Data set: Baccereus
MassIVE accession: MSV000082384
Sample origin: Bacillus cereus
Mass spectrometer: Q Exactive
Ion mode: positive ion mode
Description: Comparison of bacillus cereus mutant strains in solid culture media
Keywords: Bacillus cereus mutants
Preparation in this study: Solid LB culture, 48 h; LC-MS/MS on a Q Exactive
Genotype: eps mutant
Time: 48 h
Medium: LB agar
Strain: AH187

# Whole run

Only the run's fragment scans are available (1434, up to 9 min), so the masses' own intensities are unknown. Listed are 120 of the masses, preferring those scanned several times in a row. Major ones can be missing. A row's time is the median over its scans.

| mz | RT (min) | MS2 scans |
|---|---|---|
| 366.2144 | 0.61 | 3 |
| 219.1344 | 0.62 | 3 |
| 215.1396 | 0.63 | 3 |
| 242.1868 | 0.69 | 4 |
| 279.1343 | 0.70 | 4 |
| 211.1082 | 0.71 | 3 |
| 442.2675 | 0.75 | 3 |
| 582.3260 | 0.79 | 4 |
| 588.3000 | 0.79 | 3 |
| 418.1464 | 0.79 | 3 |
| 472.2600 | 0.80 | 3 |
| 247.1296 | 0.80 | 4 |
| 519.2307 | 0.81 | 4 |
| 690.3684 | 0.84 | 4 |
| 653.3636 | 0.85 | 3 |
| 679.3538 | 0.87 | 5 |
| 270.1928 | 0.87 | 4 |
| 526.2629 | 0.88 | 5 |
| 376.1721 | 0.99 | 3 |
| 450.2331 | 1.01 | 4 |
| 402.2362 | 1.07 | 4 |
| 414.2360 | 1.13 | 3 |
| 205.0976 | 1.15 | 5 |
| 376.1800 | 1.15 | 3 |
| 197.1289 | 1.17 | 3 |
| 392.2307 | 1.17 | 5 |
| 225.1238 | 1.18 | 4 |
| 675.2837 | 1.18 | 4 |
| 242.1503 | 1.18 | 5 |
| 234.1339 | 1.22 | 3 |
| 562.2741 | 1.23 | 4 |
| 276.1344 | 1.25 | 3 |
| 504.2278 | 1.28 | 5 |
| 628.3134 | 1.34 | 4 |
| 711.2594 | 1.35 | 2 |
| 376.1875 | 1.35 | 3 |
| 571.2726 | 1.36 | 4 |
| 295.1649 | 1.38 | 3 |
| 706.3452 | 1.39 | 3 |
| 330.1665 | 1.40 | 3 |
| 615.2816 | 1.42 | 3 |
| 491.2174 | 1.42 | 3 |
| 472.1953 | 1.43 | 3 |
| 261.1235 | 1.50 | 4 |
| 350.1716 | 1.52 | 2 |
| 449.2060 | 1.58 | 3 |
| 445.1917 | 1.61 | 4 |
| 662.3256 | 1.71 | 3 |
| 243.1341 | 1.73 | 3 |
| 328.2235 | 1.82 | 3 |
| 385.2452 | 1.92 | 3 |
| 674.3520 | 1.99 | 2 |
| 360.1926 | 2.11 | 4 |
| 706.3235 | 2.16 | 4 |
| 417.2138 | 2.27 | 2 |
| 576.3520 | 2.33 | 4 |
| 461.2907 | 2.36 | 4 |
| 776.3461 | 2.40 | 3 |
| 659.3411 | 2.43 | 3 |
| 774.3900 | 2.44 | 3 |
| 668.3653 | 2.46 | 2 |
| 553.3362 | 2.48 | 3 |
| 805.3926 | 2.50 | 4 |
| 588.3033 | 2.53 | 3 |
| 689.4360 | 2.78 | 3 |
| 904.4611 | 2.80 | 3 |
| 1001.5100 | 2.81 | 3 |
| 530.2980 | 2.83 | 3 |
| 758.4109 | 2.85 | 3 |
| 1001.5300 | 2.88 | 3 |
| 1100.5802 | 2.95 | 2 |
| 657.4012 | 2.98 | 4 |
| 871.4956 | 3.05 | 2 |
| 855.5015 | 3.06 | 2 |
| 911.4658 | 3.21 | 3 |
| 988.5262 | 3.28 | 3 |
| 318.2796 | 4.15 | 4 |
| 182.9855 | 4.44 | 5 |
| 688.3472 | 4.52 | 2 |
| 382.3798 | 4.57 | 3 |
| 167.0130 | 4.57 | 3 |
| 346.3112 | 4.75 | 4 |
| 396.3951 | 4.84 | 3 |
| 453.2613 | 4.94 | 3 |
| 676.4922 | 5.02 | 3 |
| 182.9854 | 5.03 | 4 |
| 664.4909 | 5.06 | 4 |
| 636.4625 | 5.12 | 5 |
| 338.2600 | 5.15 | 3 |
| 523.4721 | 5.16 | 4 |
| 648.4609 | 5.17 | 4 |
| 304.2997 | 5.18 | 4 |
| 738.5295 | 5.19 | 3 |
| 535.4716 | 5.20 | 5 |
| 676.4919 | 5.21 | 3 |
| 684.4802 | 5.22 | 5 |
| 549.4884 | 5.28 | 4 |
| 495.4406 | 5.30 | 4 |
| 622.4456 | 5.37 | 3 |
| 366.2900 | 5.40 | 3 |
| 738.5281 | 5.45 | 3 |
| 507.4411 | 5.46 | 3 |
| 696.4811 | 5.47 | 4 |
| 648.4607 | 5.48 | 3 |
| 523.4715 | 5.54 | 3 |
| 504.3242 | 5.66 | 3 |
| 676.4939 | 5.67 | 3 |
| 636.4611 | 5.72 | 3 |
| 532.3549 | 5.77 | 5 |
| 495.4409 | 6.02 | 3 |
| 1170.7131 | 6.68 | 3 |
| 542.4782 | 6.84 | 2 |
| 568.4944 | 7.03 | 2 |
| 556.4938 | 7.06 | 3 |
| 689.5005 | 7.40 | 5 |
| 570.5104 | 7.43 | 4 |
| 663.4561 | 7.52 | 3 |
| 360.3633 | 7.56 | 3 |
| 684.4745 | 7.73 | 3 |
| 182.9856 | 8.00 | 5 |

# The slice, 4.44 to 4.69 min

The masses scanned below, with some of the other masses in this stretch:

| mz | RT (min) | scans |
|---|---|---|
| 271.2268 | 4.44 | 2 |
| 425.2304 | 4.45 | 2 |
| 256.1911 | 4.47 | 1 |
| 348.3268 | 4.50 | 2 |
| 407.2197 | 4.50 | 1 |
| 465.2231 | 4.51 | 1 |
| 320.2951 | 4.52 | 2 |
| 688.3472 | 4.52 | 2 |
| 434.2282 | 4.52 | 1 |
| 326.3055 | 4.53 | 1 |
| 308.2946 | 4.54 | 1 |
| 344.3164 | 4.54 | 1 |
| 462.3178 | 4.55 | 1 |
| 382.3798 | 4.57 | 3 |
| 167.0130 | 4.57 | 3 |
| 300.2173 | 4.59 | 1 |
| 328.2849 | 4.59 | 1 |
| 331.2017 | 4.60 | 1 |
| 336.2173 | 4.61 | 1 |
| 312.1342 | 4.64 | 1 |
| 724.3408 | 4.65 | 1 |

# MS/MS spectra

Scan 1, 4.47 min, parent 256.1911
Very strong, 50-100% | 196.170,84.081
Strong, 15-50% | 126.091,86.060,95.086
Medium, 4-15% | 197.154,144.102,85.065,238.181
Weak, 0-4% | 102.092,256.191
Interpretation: Ion C14H26NO3+, likely [M+H]+ of C14H25NO3; structure open. Estimated probability 0.74.
Annotated peaks: 256.191: C14H26NO3+ precursor; 238.181: C14H24NO2+; 197.154: C12H21O2+; 196.170: C12H22NO+; 144.102: C7H14NO2+; 126.091: C7H12NO+; 95.086: C7H11+; 86.060: C4H8NO+; 85.065: C5H9O+; 84.081: C5H10N+

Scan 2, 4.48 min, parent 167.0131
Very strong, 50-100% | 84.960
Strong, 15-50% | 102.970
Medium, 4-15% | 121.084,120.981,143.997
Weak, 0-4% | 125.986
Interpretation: Likely inorganic or metal-containing ion. Estimated probability 0.80.

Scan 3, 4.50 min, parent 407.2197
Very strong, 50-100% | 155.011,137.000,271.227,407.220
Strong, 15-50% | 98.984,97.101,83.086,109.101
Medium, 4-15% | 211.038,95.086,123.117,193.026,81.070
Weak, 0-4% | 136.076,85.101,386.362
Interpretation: A weak lead: LPG 13:0, C19H39O9P, [M+H-2H2O]+. Estimated probability 0.58.
Annotated peaks: 407.220: C19H36O7P+ precursor; 271.227: C16H31O3+; 193.026: C6H10O5P+; 155.011: C3H8O5P+; 137.000: C3H6O4P+; 123.117: C9H15+; 109.101: C8H13+; 98.984: H4O4P+; 97.101: C7H13+; 95.086: C7H11+; 83.086: C6H11+; 81.070: C6H9+

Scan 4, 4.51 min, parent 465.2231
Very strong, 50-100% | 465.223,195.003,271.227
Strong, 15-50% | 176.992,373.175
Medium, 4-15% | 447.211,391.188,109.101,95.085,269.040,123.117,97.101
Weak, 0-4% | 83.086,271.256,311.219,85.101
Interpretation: Ion C19H39NaO9P+, likely [M+Na]+ of C19H39O9P; structure open. Estimated probability 0.99. Likely class: Glycerophospholipids.
Annotated peaks: 465.223: C19H39NaO9P+ precursor; 447.211: C19H37NaO8P+; 391.188: C18H32O7P+; 373.175: C16H31NaO6P+; 271.227: C16H31O3+; 269.040: C6H15NaO8P+; 195.003: C3H9NaO6P+; 176.992: C3H7NaO5P+; 123.117: C9H15+; 109.101: C8H13+; 97.101: C7H13+; 95.085: C7H11+

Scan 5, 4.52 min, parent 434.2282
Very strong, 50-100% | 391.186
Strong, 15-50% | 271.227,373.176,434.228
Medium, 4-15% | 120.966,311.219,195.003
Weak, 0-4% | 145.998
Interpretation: Likely the lipid LPE 13:0 (C18H38NO7P, [M+Na]+). Estimated probability 0.83.
Annotated peaks: 434.228: C18H38NNaO7P+ precursor; 391.186: C16H33NaO7P+; 373.176: C16H31NaO6P+; 311.219: C16H32NaO4+; 271.227: C16H31O3+; 195.003: C3H9NaO6P+

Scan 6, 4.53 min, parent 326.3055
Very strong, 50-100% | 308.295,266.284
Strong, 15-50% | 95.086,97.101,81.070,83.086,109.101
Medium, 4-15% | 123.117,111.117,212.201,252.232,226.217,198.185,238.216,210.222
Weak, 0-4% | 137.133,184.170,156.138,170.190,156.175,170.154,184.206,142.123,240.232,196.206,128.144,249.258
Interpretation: The ion is C20H40NO2+. Estimated probability 1.00.
Annotated peaks: 308.295: C20H38NO+; 266.284: C18H36N+; 252.232: C16H30NO+; 238.216: C15H28NO+; 226.217: C14H28NO+; 212.201: C13H26NO+; 210.222: C14H28N+; 198.185: C12H24NO+; 123.117: C9H15+; 111.117: C8H15+; 109.101: C8H13+; 97.101: C7H13+; 95.086: C7H11+; 83.086: C6H11+; 81.070: C6H9+

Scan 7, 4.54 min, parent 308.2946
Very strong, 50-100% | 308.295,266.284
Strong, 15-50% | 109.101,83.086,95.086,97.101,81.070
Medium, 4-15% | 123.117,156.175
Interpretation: The ion is C20H38NO+. Estimated probability 0.99.
Annotated peaks: 308.295: C20H38NO+ precursor; 266.284: C18H36N+; 156.175: C10H22N+; 123.117: C9H15+; 109.101: C8H13+; 97.101: C7H13+; 95.086: C7H11+; 83.086: C6H11+; 81.070: C6H9+

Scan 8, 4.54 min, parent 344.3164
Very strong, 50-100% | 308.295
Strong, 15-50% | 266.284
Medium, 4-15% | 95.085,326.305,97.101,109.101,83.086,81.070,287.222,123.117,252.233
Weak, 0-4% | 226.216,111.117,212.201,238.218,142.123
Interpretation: Ion C20H42NO3+, likely [M+H]+ of C20H41NO3; structure open. Estimated probability 1.00.
Annotated peaks: 326.305: C20H40NO2+; 308.295: C20H38NO+; 266.284: C18H36N+; 123.117: C9H15+; 109.101: C8H13+; 97.101: C7H13+; 95.085: C7H11+; 83.086: C6H11+; 81.070: C6H9+

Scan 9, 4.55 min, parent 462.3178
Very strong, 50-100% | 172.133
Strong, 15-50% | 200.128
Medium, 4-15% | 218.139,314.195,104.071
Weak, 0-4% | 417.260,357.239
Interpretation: Ion C22H44N3O7+, likely [M+NH4]+ of C22H40N2O7; structure open. Estimated probability 0.93. Likely class: Peptidomimetics.
Annotated peaks: 314.195: C16H28NO5+; 218.139: C10H20NO4+; 200.128: C10H18NO3+; 172.133: C9H18NO2+; 104.071: C4H10NO2+

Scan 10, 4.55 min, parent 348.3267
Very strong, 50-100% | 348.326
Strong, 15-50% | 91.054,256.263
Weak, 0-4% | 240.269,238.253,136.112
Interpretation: The ion is C23H42NO+. Estimated probability 1.00. Likely class: Benzene and substituted derivatives.
Annotated peaks: 348.326: C23H42NO+ precursor; 256.263: C16H34NO+; 240.269: C16H34N+; 238.253: C16H32N+; 91.054: C7H7+

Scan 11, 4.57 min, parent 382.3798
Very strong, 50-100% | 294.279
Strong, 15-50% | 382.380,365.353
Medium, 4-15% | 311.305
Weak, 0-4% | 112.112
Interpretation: Ion C23H48N3O+, likely [M+H]+ of C23H47N3O; structure open. Estimated probability 0.99. Likely class: Carboximidic acids and derivatives.
Annotated peaks: 382.380: C23H48N3O+ precursor; 365.353: C23H45N2O+; 311.305: C19H39N2O+; 294.279: C19H36NO+

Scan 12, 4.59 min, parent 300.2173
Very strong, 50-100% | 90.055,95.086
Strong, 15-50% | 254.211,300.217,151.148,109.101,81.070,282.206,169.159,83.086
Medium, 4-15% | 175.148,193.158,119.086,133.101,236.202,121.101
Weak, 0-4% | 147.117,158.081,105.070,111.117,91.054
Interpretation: A weak lead: FA 13:1;O amide of alanine, C16H29NO4, [M+H]+. Estimated probability 0.62.
Annotated peaks: 300.217: C16H30NO4+ precursor; 282.206: C16H28NO3+; 254.211: C15H28NO2+; 236.202: C15H26NO+; 193.158: C13H21O+; 175.148: C13H19+; 169.159: C11H21O+; 151.148: C11H19+; 133.101: C10H13+; 121.101: C9H13+; 119.086: C9H11+; 109.101: C8H13+; 95.086: C7H11+; 90.055: C3H8NO2+; 83.086: C6H11+; 81.070: C6H9+

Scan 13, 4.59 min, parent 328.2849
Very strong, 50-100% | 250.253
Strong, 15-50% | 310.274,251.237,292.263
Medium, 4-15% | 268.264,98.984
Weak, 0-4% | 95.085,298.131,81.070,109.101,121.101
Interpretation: Lipid Cer 19:1;O2 (C19H37NO3, [M+H]+); chains and positions are not fixed. Estimated probability 0.92.
Annotated peaks: 310.274: C19H36NO2+; 292.263: C19H34NO+; 268.264: C17H34NO+; 251.237: C17H31O+; 250.253: C17H32N+

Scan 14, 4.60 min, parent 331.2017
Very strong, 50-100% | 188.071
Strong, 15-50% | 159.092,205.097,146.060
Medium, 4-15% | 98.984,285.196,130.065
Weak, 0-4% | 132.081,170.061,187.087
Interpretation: Trp-C8:0, C19H26N2O3, [M+H]+, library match (level 2). SMILES C(CCCCCC)C(=O)NC(Cc1c[nH]c2ccccc12)C(=O)O.
Annotated peaks: 285.196: C18H25N2O+; 205.097: C11H13N2O2+ from *NC(Cc1c[nH]c2ccccc12)C(=O)O; 188.071: C11H10NO2+ from *C(Cc1c[nH]c2ccccc12)C(=O)O; 187.087: C11H11N2O+; 170.061: C11H8NO+; 159.092: C10H11N2+ tryptophan immonium; 146.060: C9H8NO+; 132.081: C9H10N+ from *Cc1c[nH]c2ccccc12; 130.065: C9H8N+ indolylmethyl (quinolinium)

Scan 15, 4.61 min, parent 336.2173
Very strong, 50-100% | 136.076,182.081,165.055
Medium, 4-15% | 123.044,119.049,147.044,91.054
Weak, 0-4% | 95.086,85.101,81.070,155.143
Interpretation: [M+H]+ of C10:0 N-Acyl Tyrosine (C19H29NO4); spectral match. CCCCCCCCCC(=O)NC(Cc1ccc(O)cc1)C(=O)O No standard was run, so an isomer is possible.
Annotated peaks: 182.081: C9H12NO3+ from *NC(Cc1ccc(O)cc1)C(=O)O; 165.055: C9H9O3+ from *C(Cc1ccc(O)cc1)C(=O)O; 155.143: C10H19O+ from *C(=O)CCCCCCCCC; 147.044: C9H7O2+; 136.076: C8H10NO+ tyrosine immonium; 123.044: C7H7O2+; 119.049: C8H7O+; 95.086: C7H11+; 91.054: C7H7+ benzyl/tropylium; 85.101: C6H13+ from *CCCCCC; 81.070: C6H9+

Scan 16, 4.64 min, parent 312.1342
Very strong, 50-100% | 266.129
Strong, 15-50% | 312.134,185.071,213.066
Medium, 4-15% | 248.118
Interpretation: Ion C17H18N3O3+, likely [M+H]+ of C17H17N3O3; structure open. Estimated probability 1.00.
Annotated peaks: 312.134: C17H18N3O3+ precursor; 266.129: C16H16N3O+; 248.118: C16H14N3+; 213.066: C12H9N2O2+; 185.071: C11H9N2O+
Chance of each structure for C17H17N3O3 [M+H]+: CC(C)C(NC(=O)c1cc2c(cn1)[nH]c1ccccc12)C(=O)O (31%); CC(C)C(NC(=O)c1nccc2c1[nH]c1ccccc12)C(=O)O (in silico) (9%); something else (60%)

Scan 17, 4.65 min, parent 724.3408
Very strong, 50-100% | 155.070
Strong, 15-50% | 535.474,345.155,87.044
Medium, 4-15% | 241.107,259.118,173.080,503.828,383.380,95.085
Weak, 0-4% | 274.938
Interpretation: Ion C32H54NO17+, likely [M+NH4]+ of C32H50O17; structure open. Estimated probability 0.96. Likely class: Carboxylic acids and derivatives.
Annotated peaks: 345.155: C16H25O8+; 259.118: C12H19O6+; 241.107: C12H17O5+; 173.080: C8H13O4+; 155.070: C8H11O3+; 95.085: C7H11+; 87.044: C4H7O2+
Chance of each structure for C32H50O17 [M+NH4]+: CC(O)CC(=O)OC(C)CC(=O)OC(C)CC(=O)OC(C)CC(=O)OC(C)CC(=O)OC(C)CC(=O)OC(C)CC(=O)OC(C)CC(=O)O (in silico) (24%); something else (76%)

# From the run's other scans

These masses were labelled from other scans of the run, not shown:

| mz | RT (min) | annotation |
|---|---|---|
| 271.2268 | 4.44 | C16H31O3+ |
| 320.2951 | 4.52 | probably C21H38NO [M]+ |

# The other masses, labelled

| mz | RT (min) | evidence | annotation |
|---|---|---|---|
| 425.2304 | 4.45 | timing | probably [M+H-H2O]+ of the molecule that gives 407.2197 (tentatively LPG 13:0), often an added standard |
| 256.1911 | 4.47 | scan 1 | probably C14H25NO3 [M+H]+ |
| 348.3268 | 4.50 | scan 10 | C23H42NO+ |
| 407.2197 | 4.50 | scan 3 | tentatively LPG 13:0, C19H39O9P [M+H-2H2O]+, often an added standard |
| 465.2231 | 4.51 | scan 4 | probably C19H39O9P [M+Na]+ |
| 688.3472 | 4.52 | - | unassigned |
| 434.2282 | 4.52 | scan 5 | likely LPE 13:0, C18H38NO7P [M+Na]+ |
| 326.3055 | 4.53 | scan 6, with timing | probably [M+H-H2O]+ of the molecule that gives 344.3164 (C20H41NO3) |
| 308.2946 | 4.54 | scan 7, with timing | probably [M+H-2H2O]+ of the molecule that gives 344.3164 (C20H41NO3) |
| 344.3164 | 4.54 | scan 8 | probably C20H41NO3 [M+H]+ |
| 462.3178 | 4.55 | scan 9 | probably C22H40N2O7 [M+NH4]+ |
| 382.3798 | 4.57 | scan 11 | probably C23H47N3O [M+H]+ |
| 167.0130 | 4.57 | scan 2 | probably an inorganic or metal-containing ion |
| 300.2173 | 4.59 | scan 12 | tentatively FA 13:1;O amide of alanine, C16H29NO4 [M+H]+ |
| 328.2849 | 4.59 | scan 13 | Cer 19:1;O2, C19H37NO3 [M+H]+ |
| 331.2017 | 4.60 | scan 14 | putatively Trp-C8:0, C19H26N2O3 [M+H]+ |
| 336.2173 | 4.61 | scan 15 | putatively C10:0 N-Acyl Tyrosine, C19H29NO4 [M+H]+ |
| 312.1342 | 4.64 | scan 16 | probably C17H17N3O3 [M+H]+ |
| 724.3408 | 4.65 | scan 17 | probably C32H50O17 [M+NH4]+ |

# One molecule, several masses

- At 4.50 min, 2 masses probably come from one molecule, tentatively LPG 13:0 (C19H39O9P), often an added standard: 407.2197 [M+H-2H2O]+ and 425.2304 [M+H-H2O]+.
- At 4.54 min, 3 masses probably come from one molecule, C20H41NO3: 344.3164 [M+H]+, 326.3055 [M+H-H2O]+ and 308.2946 [M+H-2H2O]+.